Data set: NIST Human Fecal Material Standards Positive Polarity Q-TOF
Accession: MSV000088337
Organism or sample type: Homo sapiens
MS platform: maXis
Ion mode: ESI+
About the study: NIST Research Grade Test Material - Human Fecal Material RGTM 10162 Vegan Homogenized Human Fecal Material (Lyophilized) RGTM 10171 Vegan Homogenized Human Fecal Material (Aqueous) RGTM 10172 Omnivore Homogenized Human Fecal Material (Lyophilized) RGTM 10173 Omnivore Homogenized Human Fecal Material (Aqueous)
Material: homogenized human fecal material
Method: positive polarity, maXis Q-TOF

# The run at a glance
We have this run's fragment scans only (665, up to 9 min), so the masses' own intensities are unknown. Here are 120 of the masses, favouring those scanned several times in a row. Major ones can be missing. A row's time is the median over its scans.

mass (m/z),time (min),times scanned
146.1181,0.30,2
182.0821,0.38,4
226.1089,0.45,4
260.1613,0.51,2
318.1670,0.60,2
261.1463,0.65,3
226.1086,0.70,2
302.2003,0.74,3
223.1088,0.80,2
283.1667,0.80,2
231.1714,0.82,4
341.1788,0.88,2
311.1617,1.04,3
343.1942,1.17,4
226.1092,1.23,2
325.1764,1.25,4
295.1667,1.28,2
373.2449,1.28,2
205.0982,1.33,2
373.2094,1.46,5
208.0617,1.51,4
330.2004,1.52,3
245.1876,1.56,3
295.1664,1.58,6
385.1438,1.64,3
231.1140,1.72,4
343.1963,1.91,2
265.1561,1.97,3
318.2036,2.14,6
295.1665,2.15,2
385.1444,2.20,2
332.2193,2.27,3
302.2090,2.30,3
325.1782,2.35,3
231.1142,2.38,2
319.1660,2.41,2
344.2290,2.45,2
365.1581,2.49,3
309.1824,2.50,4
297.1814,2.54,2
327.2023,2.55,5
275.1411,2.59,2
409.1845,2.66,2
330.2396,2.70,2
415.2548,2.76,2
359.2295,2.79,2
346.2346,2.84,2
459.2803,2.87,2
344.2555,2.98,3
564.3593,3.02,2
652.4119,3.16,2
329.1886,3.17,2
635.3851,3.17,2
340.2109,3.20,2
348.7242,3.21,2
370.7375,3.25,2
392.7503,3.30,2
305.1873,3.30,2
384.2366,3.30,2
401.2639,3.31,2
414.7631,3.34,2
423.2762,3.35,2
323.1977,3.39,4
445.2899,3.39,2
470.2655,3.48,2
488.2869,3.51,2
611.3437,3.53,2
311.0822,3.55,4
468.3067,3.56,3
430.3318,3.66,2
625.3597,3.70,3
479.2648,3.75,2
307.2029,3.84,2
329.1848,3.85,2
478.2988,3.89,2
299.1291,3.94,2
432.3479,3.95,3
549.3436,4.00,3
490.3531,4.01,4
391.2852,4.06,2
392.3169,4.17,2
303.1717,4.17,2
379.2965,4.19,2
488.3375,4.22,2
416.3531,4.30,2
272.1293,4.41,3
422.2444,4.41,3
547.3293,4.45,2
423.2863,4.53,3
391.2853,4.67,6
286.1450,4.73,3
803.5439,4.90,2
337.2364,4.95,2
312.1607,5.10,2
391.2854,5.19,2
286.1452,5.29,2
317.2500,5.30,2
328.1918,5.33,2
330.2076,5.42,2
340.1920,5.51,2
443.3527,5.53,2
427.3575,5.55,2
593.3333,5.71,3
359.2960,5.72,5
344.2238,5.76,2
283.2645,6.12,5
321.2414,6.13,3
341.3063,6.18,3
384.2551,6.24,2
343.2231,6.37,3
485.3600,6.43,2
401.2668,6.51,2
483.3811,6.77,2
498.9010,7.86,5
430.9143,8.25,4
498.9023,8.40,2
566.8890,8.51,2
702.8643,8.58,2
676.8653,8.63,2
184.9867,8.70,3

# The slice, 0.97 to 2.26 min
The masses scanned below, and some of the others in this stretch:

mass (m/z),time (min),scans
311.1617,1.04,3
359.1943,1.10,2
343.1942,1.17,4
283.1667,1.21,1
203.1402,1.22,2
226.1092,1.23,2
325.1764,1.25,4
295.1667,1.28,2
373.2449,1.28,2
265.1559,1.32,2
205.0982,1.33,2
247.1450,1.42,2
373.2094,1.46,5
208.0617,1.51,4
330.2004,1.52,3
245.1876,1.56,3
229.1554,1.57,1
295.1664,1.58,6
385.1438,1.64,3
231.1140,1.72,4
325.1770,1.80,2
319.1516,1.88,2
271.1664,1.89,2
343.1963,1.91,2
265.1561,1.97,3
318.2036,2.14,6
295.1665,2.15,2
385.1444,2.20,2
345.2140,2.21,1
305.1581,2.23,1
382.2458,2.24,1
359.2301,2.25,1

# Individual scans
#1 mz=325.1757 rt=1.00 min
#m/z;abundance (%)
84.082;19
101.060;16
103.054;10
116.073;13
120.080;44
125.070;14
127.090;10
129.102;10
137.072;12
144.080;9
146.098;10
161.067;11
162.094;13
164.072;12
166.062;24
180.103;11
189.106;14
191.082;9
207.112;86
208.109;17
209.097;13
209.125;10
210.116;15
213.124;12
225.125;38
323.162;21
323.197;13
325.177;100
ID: Low-mass fragments fit 146.098 C10H12N+, 84.082 C5H10N+. Candidate ion formulas, none certain: C16H25N2O5+, score 0.08.

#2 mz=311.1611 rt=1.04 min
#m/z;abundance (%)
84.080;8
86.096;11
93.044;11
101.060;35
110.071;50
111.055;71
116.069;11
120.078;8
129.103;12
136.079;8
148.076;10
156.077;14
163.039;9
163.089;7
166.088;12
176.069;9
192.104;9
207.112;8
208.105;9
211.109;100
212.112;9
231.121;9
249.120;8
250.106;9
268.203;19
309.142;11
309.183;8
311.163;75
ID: Low-mass fragments fit 86.096 C5H12N+, 84.080 C5H10N+.

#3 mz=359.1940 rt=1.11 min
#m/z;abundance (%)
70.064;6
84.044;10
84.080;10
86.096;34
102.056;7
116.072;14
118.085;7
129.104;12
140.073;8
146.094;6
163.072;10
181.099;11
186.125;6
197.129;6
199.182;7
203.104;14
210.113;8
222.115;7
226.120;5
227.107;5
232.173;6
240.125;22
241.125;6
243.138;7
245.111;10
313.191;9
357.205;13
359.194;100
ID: Low-mass fragments fit 129.104 C6H13N2O+, 116.072 C5H10NO2+, 102.056 C4H8NO2+, 86.096 C5H12N+, 84.080 C5H10N+, 70.064 C4H8N+.

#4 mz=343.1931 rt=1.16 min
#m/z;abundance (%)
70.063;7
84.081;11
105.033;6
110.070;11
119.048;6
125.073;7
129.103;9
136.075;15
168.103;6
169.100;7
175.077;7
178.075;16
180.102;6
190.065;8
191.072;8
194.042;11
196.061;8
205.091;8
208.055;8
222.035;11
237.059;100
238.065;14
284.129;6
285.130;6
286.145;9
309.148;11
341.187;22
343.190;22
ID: Low-mass fragments fit 84.081 C5H10N+.

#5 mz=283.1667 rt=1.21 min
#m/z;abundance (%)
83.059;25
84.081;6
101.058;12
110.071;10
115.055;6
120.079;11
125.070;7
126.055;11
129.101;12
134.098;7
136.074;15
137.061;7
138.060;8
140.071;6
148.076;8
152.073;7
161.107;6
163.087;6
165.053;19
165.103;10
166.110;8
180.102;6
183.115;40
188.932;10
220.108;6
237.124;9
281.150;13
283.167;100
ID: Precursor loses C2H6O to 237.124. Low-mass fragments fit 137.061 C8H9O2+, 134.098 C9H12N+, 115.055 C9H7+, 84.081 C5H10N+.

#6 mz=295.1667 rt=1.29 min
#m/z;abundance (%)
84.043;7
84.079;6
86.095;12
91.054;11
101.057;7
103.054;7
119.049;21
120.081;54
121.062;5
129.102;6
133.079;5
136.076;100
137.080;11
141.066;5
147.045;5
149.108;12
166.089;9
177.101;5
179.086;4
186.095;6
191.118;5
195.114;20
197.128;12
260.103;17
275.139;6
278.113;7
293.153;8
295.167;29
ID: C15H22N2O4, [M+H]+: H-Tyr-Ile-OH or an isomer (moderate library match). CCC(C)C(NC(=O)C(N)Cc1ccc(O)cc1)C(=O)O The spectrum does not separate it from H-Tyr-Leu-OH (CC(C)CC(NC(=O)C(N)Cc1ccc(O)cc1)C(=O)O).
Peak formulas, by exact mass:
  m/z 86.095 C5H12N+
  m/z 91.054 C7H7+
  m/z 119.049 C8H7O+
  m/z 120.081 C8H10N+
  m/z 121.062 C3H9N2O3+
  m/z 129.102 C6H13N2O+
  m/z 136.076 C8H10NO+
  m/z 147.045 C9H7O2+
  m/z 195.114 C10H15N2O2+
  m/z 197.128 C10H17N2O2+ (C5H6O2 lost)
  m/z 295.167 precursor

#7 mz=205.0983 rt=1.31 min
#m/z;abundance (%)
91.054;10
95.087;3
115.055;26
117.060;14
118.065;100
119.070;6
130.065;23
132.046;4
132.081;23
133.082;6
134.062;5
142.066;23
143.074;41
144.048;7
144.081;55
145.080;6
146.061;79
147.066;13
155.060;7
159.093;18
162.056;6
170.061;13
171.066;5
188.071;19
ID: Level 2: Tryptophan | C11H12N2O2 | [M+H]+ | NC(Cc1c[nH]c2ccccc12)C(=O)O.
Peak formulas, by exact mass:
  m/z 91.054 C7H7+
  m/z 115.055 C9H7+ (C2H6N2O2 lost)
  m/z 118.065 C8H8N+ (*c1c[nH]c2ccccc12)
  m/z 130.065 C9H8N+ indolylmethyl (quinolinium)
  m/z 132.081 C9H10N+ (*Cc1c[nH]c2ccccc12)
  m/z 142.066 C10H8N+ (CH5NO2 lost)
  m/z 144.081 C10H10N+ (CH3NO2 lost)
  m/z 146.061 C9H8NO+ (C2H5NO lost)
  m/z 159.093 C10H11N2+ tryptophan immonium
  m/z 170.061 C11H8NO+ (H2O + NH3 lost)
  m/z 188.071 C11H10NO2+ (NH3 lost)

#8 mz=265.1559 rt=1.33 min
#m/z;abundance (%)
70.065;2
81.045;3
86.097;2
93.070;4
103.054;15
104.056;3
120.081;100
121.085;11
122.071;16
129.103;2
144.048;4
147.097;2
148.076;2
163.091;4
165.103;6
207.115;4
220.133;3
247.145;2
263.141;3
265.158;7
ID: Likely formula C14H20N2O3 ([M+H]+, ion C14H21N2O3+).
Peak formulas, by exact mass:
  m/z 103.054 C8H7+
  m/z 120.081 C8H10N+
  m/z 165.103 C9H13N2O+
  m/z 265.158 precursor
Chance of each structure for C14H20N2O3 [M+H]+:
  Phenylalanylvaline, CC(C)C(NC(=O)C(N)Cc1ccccc1)C(=O)O, p=0.17
  Valylphenylalanine, CC(C)C(N)C(=O)NC(Cc1ccccc1)C(=O)O, p=0.04
  other, p=0.79

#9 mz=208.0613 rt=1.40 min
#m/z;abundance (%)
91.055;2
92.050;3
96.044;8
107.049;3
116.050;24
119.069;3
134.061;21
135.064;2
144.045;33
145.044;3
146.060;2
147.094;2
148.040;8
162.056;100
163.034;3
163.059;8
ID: Likely formula C10H9NO4 ([M+H]+, ion C10H10NO4+).
Peak formulas, by exact mass:
  m/z 96.044 C5H6NO+
  m/z 116.050 C8H6N+ (C2H4O4 lost)
  m/z 134.061 C8H8NO+ (C2H2O3 lost)
  m/z 144.045 C9H6NO+ (CH2O2 + H2O lost)
  m/z 148.040 C8H6NO2+ (C2H4O2 lost)
  m/z 162.056 C9H8NO2+ (CH2O2 lost)
Chance of each structure for C10H9NO4 [M+H]+:
  2-(7-hydroxy-2-oxo-1,3-dihydroindol-3-yl)acetic acid, O=C(O)CC1C(=O)Nc2c(O)cccc21, p=0.14
  2-(6-hydroxy-2-oxo-1,3-dihydroindol-3-yl)acetic acid, O=C(O)CC1C(=O)Nc2cc(O)ccc21, p=0.05
  2-(5-hydroxy-2-oxo-1,3-dihydroindol-3-yl)acetic acid, O=C(O)CC1C(=O)Nc2ccc(O)cc21 (in silico), p=0.03
  other, p=0.78

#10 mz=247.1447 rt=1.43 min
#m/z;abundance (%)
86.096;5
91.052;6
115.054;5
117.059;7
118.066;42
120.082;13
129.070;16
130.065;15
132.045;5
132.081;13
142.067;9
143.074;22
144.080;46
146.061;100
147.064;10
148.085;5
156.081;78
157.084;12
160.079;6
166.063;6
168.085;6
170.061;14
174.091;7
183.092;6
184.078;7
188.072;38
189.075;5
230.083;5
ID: The ion is C14H19N2O2+.
Peak formulas, by exact mass:
  m/z 86.096 C5H12N+
  m/z 115.054 C9H7+
  m/z 118.066 C8H8N+
  m/z 120.082 C8H10N+
  m/z 129.070 C10H9+
  m/z 130.065 C9H8N+
  m/z 132.045 C8H6NO+
  m/z 132.081 C9H10N+
  m/z 142.067 C10H8N+
  m/z 144.080 C10H10N+
  m/z 146.061 C9H8NO+
  m/z 156.081 C11H10N+ (C3H9NO2 lost)
  m/z 170.061 C11H8NO+
  m/z 174.091 C11H12NO+ (C3H7NO lost)
  m/z 183.092 C12H11N2+
  m/z 184.078 C12H10NO+
  m/z 188.072 C11H10NO2+ (C3H9N lost)

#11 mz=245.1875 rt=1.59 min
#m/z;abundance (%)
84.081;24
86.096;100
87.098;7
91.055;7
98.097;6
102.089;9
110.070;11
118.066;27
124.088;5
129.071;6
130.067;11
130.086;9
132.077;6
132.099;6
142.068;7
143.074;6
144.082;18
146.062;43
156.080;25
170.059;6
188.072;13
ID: Likely formula C12H24N2O3 ([M+H]+, ion C12H25N2O3+). Class: Carboxylic acids and derivatives.
Peak formulas, by exact mass:
  m/z 84.081 C5H10N+
  m/z 86.096 C5H12N+
  m/z 91.055 C7H7+
  m/z 98.097 C6H12N+
  m/z 118.066 C8H8N+
  m/z 129.071 C10H9+
  m/z 130.067 C9H8N+
  m/z 130.086 C6H12NO2+

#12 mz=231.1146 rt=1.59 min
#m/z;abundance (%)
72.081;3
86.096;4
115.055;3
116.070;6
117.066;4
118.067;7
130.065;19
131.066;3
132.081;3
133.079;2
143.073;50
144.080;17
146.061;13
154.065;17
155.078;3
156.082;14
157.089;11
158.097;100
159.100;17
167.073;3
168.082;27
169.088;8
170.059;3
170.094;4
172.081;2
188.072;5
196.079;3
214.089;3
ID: [M+H]+, C13H14N2O2, CC1NC(C(=O)O)Cc2c1[nH]c1ccccc21, Tetrahydroharman-3-carboxylic acid [level 2].
Peak formulas, by exact mass:
  m/z 117.066 C4H9N2O2+
  m/z 118.067 C8H8N+
  m/z 130.065 C9H8N+ indolylmethyl (quinolinium)
  m/z 146.061 C9H8NO+ (C4H7NO lost)
  m/z 154.065 C11H8N+ (C2H7NO2 lost)
  m/z 156.082 C11H10N+ (C2H5NO2 lost)
  m/z 158.097 C11H12N+ (C2H3NO2 lost)
  m/z 168.082 C12H10N+ (CH5NO2 lost)
  m/z 188.072 C11H10NO2+ (C2H5N lost)

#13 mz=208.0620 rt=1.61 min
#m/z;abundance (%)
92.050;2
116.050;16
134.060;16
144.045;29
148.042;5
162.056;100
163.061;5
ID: Likely formula C10H9NO4 ([M+H]+, ion C10H10NO4+).
Peak formulas, by exact mass:
  m/z 116.050 C8H6N+ (C2H4O4 lost)
  m/z 134.060 C8H8NO+ (C2H2O3 lost)
  m/z 144.045 C9H6NO+ (CH2O2 + H2O lost)
  m/z 162.056 C9H8NO2+ (CH2O2 lost)
Chance of each structure for C10H9NO4 [M+H]+:
  2-(7-hydroxy-2-oxo-1,3-dihydroindol-3-yl)acetic acid, O=C(O)CC1C(=O)Nc2c(O)cccc21, p=0.14
  2-(6-hydroxy-2-oxo-1,3-dihydroindol-3-yl)acetic acid, O=C(O)CC1C(=O)Nc2cc(O)ccc21, p=0.05
  2-(5-hydroxy-2-oxo-1,3-dihydroindol-3-yl)acetic acid, O=C(O)CC1C(=O)Nc2ccc(O)cc21 (in silico), p=0.03
  other, p=0.78

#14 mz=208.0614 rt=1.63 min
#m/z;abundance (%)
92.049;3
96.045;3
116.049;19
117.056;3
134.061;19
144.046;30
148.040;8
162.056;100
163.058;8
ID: Likely formula C10H9NO4 ([M+H]+, ion C10H10NO4+). Class: Indoles and derivatives.
Peak formulas, by exact mass:
  m/z 116.049 C8H6N+ (C2H4O4 lost)
  m/z 134.061 C8H8NO+ (C2H2O3 lost)
  m/z 144.046 C9H6NO+ (CH2O2 + H2O lost)
  m/z 148.040 C8H6NO2+ (C2H4O2 lost)
  m/z 162.056 C9H8NO2+ (CH2O2 lost)
Chance of each structure for C10H9NO4 [M+H]+:
  2-(7-hydroxy-2-oxo-1,3-dihydroindol-3-yl)acetic acid, O=C(O)CC1C(=O)Nc2c(O)cccc21, p=0.14
  2-(6-hydroxy-2-oxo-1,3-dihydroindol-3-yl)acetic acid, O=C(O)CC1C(=O)Nc2cc(O)ccc21, p=0.05
  2-(5-hydroxy-2-oxo-1,3-dihydroindol-3-yl)acetic acid, O=C(O)CC1C(=O)Nc2ccc(O)cc21 (in silico), p=0.03
  other, p=0.78

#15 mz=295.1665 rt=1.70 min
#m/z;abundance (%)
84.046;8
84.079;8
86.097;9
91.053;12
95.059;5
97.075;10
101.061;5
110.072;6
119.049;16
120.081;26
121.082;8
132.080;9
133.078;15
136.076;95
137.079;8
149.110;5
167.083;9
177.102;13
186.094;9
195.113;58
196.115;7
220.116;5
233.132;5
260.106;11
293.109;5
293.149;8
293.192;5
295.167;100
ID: Likely formula C15H22N2O4 ([M+H]+, ion C15H23N2O4+). Class: Carboxylic acids and derivatives.
Peak formulas, by exact mass:
  m/z 84.046 C4H6NO+
  m/z 86.097 C5H12N+
  m/z 91.053 C7H7+
  m/z 101.061 C5H9O2+
  m/z 119.049 C8H7O+
  m/z 120.081 C8H10N+
  m/z 133.078 C8H9N2+
  m/z 136.076 C8H10NO+
  m/z 167.083 C8H11N2O2+
  m/z 177.102 C10H13N2O+
  m/z 195.113 C10H15N2O2+
  m/z 295.167 precursor
Chance of each structure for C15H22N2O4 [M+H]+:
  H-Tyr-Ile-OH, CCC(C)C(NC(=O)C(N)Cc1ccc(O)cc1)C(=O)O, p=0.26
  H-Tyr-Leu-OH, CC(C)CC(NC(=O)C(N)Cc1ccc(O)cc1)C(=O)O, p=0.16
  H-Leu-Tyr-OH, CC(C)CC(N)C(=O)NC(Cc1ccc(O)cc1)C(=O)O, p=0.06
  Ile-Tyr, CCC(C)C(N)C(=O)NC(Cc1ccc(O)cc1)C(=O)O, p=0.04
  other, p=0.48

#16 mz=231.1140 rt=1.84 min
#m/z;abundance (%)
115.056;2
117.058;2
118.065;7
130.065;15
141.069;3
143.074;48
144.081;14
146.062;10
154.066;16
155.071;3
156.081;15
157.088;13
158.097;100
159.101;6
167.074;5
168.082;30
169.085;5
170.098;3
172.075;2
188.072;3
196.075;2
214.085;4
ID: C13H14N2O2, seen as [M+H]+. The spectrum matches Tetrahydroharman-3-carboxylic acid, CC1NC(C(=O)O)Cc2c1[nH]c1ccccc21 (MSI level 2).
Peak formulas, by exact mass:
  m/z 118.065 C8H8N+
  m/z 130.065 C9H8N+ indolylmethyl (quinolinium)
  m/z 144.081 C10H10N+ (C3H5NO2 lost)
  m/z 146.062 C9H8NO+ (C4H7NO lost)
  m/z 154.066 C11H8N+ (C2H7NO2 lost)
  m/z 156.081 C11H10N+ (C2H5NO2 lost)
  m/z 158.097 C11H12N+ (C2H3NO2 lost)
  m/z 168.082 C12H10N+ (CH5NO2 lost)
  m/z 170.098 C12H12N+ (CH3NO2 lost)
  m/z 188.072 C11H10NO2+ (C2H5N lost)
  m/z 196.075 C13H10NO+ (H2O + NH3 lost)
  m/z 214.085 C13H12NO2+ (NH3 lost)

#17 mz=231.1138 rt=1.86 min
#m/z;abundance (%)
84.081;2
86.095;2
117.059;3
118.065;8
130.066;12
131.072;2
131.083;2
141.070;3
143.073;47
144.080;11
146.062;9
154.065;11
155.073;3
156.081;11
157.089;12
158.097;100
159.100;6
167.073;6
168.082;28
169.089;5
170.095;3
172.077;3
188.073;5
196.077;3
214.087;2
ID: C13H14N2O2, seen as [M+H]+. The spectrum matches Tetrahydroharman-3-carboxylic acid, CC1NC(C(=O)O)Cc2c1[nH]c1ccccc21 (MSI level 2).
Peak formulas, by exact mass:
  m/z 118.065 C8H8N+
  m/z 130.066 C9H8N+ indolylmethyl (quinolinium)
  m/z 146.062 C9H8NO+ (C4H7NO lost)
  m/z 154.065 C11H8N+ (C2H7NO2 lost)
  m/z 156.081 C11H10N+ (C2H5NO2 lost)
  m/z 158.097 C11H12N+ (C2H3NO2 lost)
  m/z 168.082 C12H10N+ (CH5NO2 lost)
  m/z 188.073 C11H10NO2+ (C2H5N lost)
  m/z 196.077 C13H10NO+ (H2O + NH3 lost)
  m/z 214.087 C13H12NO2+ (NH3 lost)

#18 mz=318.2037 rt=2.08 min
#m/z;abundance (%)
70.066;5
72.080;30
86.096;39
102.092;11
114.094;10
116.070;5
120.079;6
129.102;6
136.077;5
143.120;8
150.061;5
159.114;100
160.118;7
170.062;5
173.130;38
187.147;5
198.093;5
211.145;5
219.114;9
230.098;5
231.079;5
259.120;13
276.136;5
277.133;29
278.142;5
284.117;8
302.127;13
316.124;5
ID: Likely formula C14H27N3O5 ([M+H]+, ion C14H28N3O5+). Class: Carboxylic acids and derivatives.
Peak formulas, by exact mass:
  m/z 70.066 C4H8N+
  m/z 72.080 C4H10N+
  m/z 86.096 C5H12N+
  m/z 102.092 C5H12NO+
  m/z 116.070 C5H10NO2+
  m/z 129.102 C6H13N2O+
  m/z 136.077 C8H10NO+
  m/z 159.114 C7H15N2O2+
  m/z 170.062 C11H8NO+
  m/z 173.130 C8H17N2O2+
  m/z 211.145 C11H19N2O2+
  m/z 219.114 C12H15N2O2+
Chance of each structure for C14H27N3O5 [M+H]+:
  Ser-Val-Leu, CC(C)CC(NC(=O)C(NC(=O)C(N)CO)C(C)C)C(=O)O, p=0.08
  Ser-Val-Ile, CCC(C)C(NC(=O)C(NC(=O)C(N)CO)C(C)C)C(=O)O, p=0.05
  Ser-Leu-Val, CC(C)CC(NC(=O)C(N)CO)C(=O)NC(C(=O)O)C(C)C, p=0.03
  other, p=0.84

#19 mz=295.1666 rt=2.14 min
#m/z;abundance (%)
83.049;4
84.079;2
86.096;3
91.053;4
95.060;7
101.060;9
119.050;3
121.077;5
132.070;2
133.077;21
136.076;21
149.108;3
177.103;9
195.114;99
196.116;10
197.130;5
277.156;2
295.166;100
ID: The ion is C15H23N2O4+.
Peak formulas, by exact mass:
  m/z 95.060 C5H7N2+
  m/z 101.060 C5H9O2+
  m/z 121.077 C7H9N2+
  m/z 133.077 C8H9N2+
  m/z 136.076 C8H10NO+
  m/z 177.103 C10H13N2O+
  m/z 195.114 C10H15N2O2+
  m/z 197.130 C10H17N2O2+ (C5H6O2 lost)
  m/z 295.166 precursor

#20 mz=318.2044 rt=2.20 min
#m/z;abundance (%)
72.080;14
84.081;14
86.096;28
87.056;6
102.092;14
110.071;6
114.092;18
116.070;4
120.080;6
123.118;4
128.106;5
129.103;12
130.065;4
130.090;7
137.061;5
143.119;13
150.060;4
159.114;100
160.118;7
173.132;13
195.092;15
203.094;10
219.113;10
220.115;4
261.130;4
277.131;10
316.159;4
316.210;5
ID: Likely formula C14H27N3O5 ([M+H]+, ion C14H28N3O5+).
Peak formulas, by exact mass:
  m/z 72.080 C4H10N+
  m/z 84.081 C5H10N+
  m/z 86.096 C5H12N+
  m/z 87.056 C3H7N2O+
  m/z 102.092 C5H12NO+
  m/z 110.071 C5H8N3+
  m/z 114.092 C6H12NO+
  m/z 120.080 C8H10N+
  m/z 128.106 C7H14NO+
  m/z 129.103 C6H13N2O+
  m/z 130.065 C9H8N+
  m/z 137.061 C8H9O2+
  m/z 143.119 C7H15N2O+
  m/z 159.114 C7H15N2O2+
  m/z 173.132 C13H17+
  m/z 203.094 C9H15O5+
  m/z 219.113 C12H15N2O2+
Chance of each structure for C14H27N3O5 [M+H]+:
  Ser-Val-Leu, CC(C)CC(NC(=O)C(NC(=O)C(N)CO)C(C)C)C(=O)O, p=0.13
  Ser-Val-Ile, CCC(C)C(NC(=O)C(NC(=O)C(N)CO)C(C)C)C(=O)O, p=0.07
  other, p=0.80

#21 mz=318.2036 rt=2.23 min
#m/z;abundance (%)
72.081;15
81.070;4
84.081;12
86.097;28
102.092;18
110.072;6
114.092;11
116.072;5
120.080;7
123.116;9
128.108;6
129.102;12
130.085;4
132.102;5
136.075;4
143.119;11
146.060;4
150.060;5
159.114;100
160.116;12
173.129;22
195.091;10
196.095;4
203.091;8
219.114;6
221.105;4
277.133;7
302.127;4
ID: Likely formula C14H27N3O5 ([M+H]+, ion C14H28N3O5+).
Peak formulas, by exact mass:
  m/z 72.081 C4H10N+
  m/z 84.081 C5H10N+
  m/z 86.097 C5H12N+
  m/z 102.092 C5H12NO+
  m/z 110.072 C5H8N3+
  m/z 114.092 C6H12NO+
  m/z 116.072 C5H10NO2+
  m/z 120.080 C8H10N+
  m/z 123.116 C9H15+
  m/z 128.108 C7H14NO+
  m/z 129.102 C6H13N2O+
  m/z 132.102 C6H14NO2+
  m/z 143.119 C7H15N2O+
  m/z 146.060 C9H8NO+
  m/z 159.114 C7H15N2O2+
  m/z 173.129 C8H17N2O2+
  m/z 203.091 C9H15O5+
  m/z 219.114 C12H15N2O2+
Chance of each structure for C14H27N3O5 [M+H]+:
  Ser-Val-Leu, CC(C)CC(NC(=O)C(NC(=O)C(N)CO)C(C)C)C(=O)O, p=0.13
  Ser-Val-Ile, CCC(C)C(NC(=O)C(NC(=O)C(N)CO)C(C)C)C(=O)O, p=0.07
  other, p=0.80

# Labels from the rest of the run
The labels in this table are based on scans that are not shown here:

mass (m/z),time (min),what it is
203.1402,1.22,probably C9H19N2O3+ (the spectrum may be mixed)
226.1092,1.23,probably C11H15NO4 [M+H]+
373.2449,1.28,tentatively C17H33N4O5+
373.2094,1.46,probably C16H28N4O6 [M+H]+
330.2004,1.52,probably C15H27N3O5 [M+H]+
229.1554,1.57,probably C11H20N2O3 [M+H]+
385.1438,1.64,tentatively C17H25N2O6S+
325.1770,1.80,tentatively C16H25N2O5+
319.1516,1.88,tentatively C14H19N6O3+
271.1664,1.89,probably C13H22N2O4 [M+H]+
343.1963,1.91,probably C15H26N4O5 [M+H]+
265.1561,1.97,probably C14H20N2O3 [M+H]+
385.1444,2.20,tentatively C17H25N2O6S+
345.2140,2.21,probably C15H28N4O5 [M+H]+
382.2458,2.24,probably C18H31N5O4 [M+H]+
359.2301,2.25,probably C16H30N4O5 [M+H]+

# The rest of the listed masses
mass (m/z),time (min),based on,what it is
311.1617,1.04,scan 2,unlabelled
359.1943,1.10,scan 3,unlabelled
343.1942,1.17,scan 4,unlabelled
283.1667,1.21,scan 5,unlabelled
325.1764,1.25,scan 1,unlabelled
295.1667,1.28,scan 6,"tentatively H-Tyr-Ile-OH or an isomer, C15H22N2O4 [M+H]+"
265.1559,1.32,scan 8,probably C14H20N2O3 [M+H]+
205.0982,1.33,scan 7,"putatively Tryptophan, C11H12N2O2 [M+H]+"
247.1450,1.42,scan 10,C14H19N2O2+
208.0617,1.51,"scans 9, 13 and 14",probably C10H9NO4 [M+H]+
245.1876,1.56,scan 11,probably C12H24N2O3 [M+H]+
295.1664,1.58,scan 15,probably C15H22N2O4 [M+H]+
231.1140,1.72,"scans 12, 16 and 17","putatively Tetrahydroharman-3-carboxylic acid, C13H14N2O2 [M+H]+"
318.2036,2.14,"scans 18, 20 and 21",probably C14H27N3O5 [M+H]+
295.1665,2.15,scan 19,C15H23N2O4+
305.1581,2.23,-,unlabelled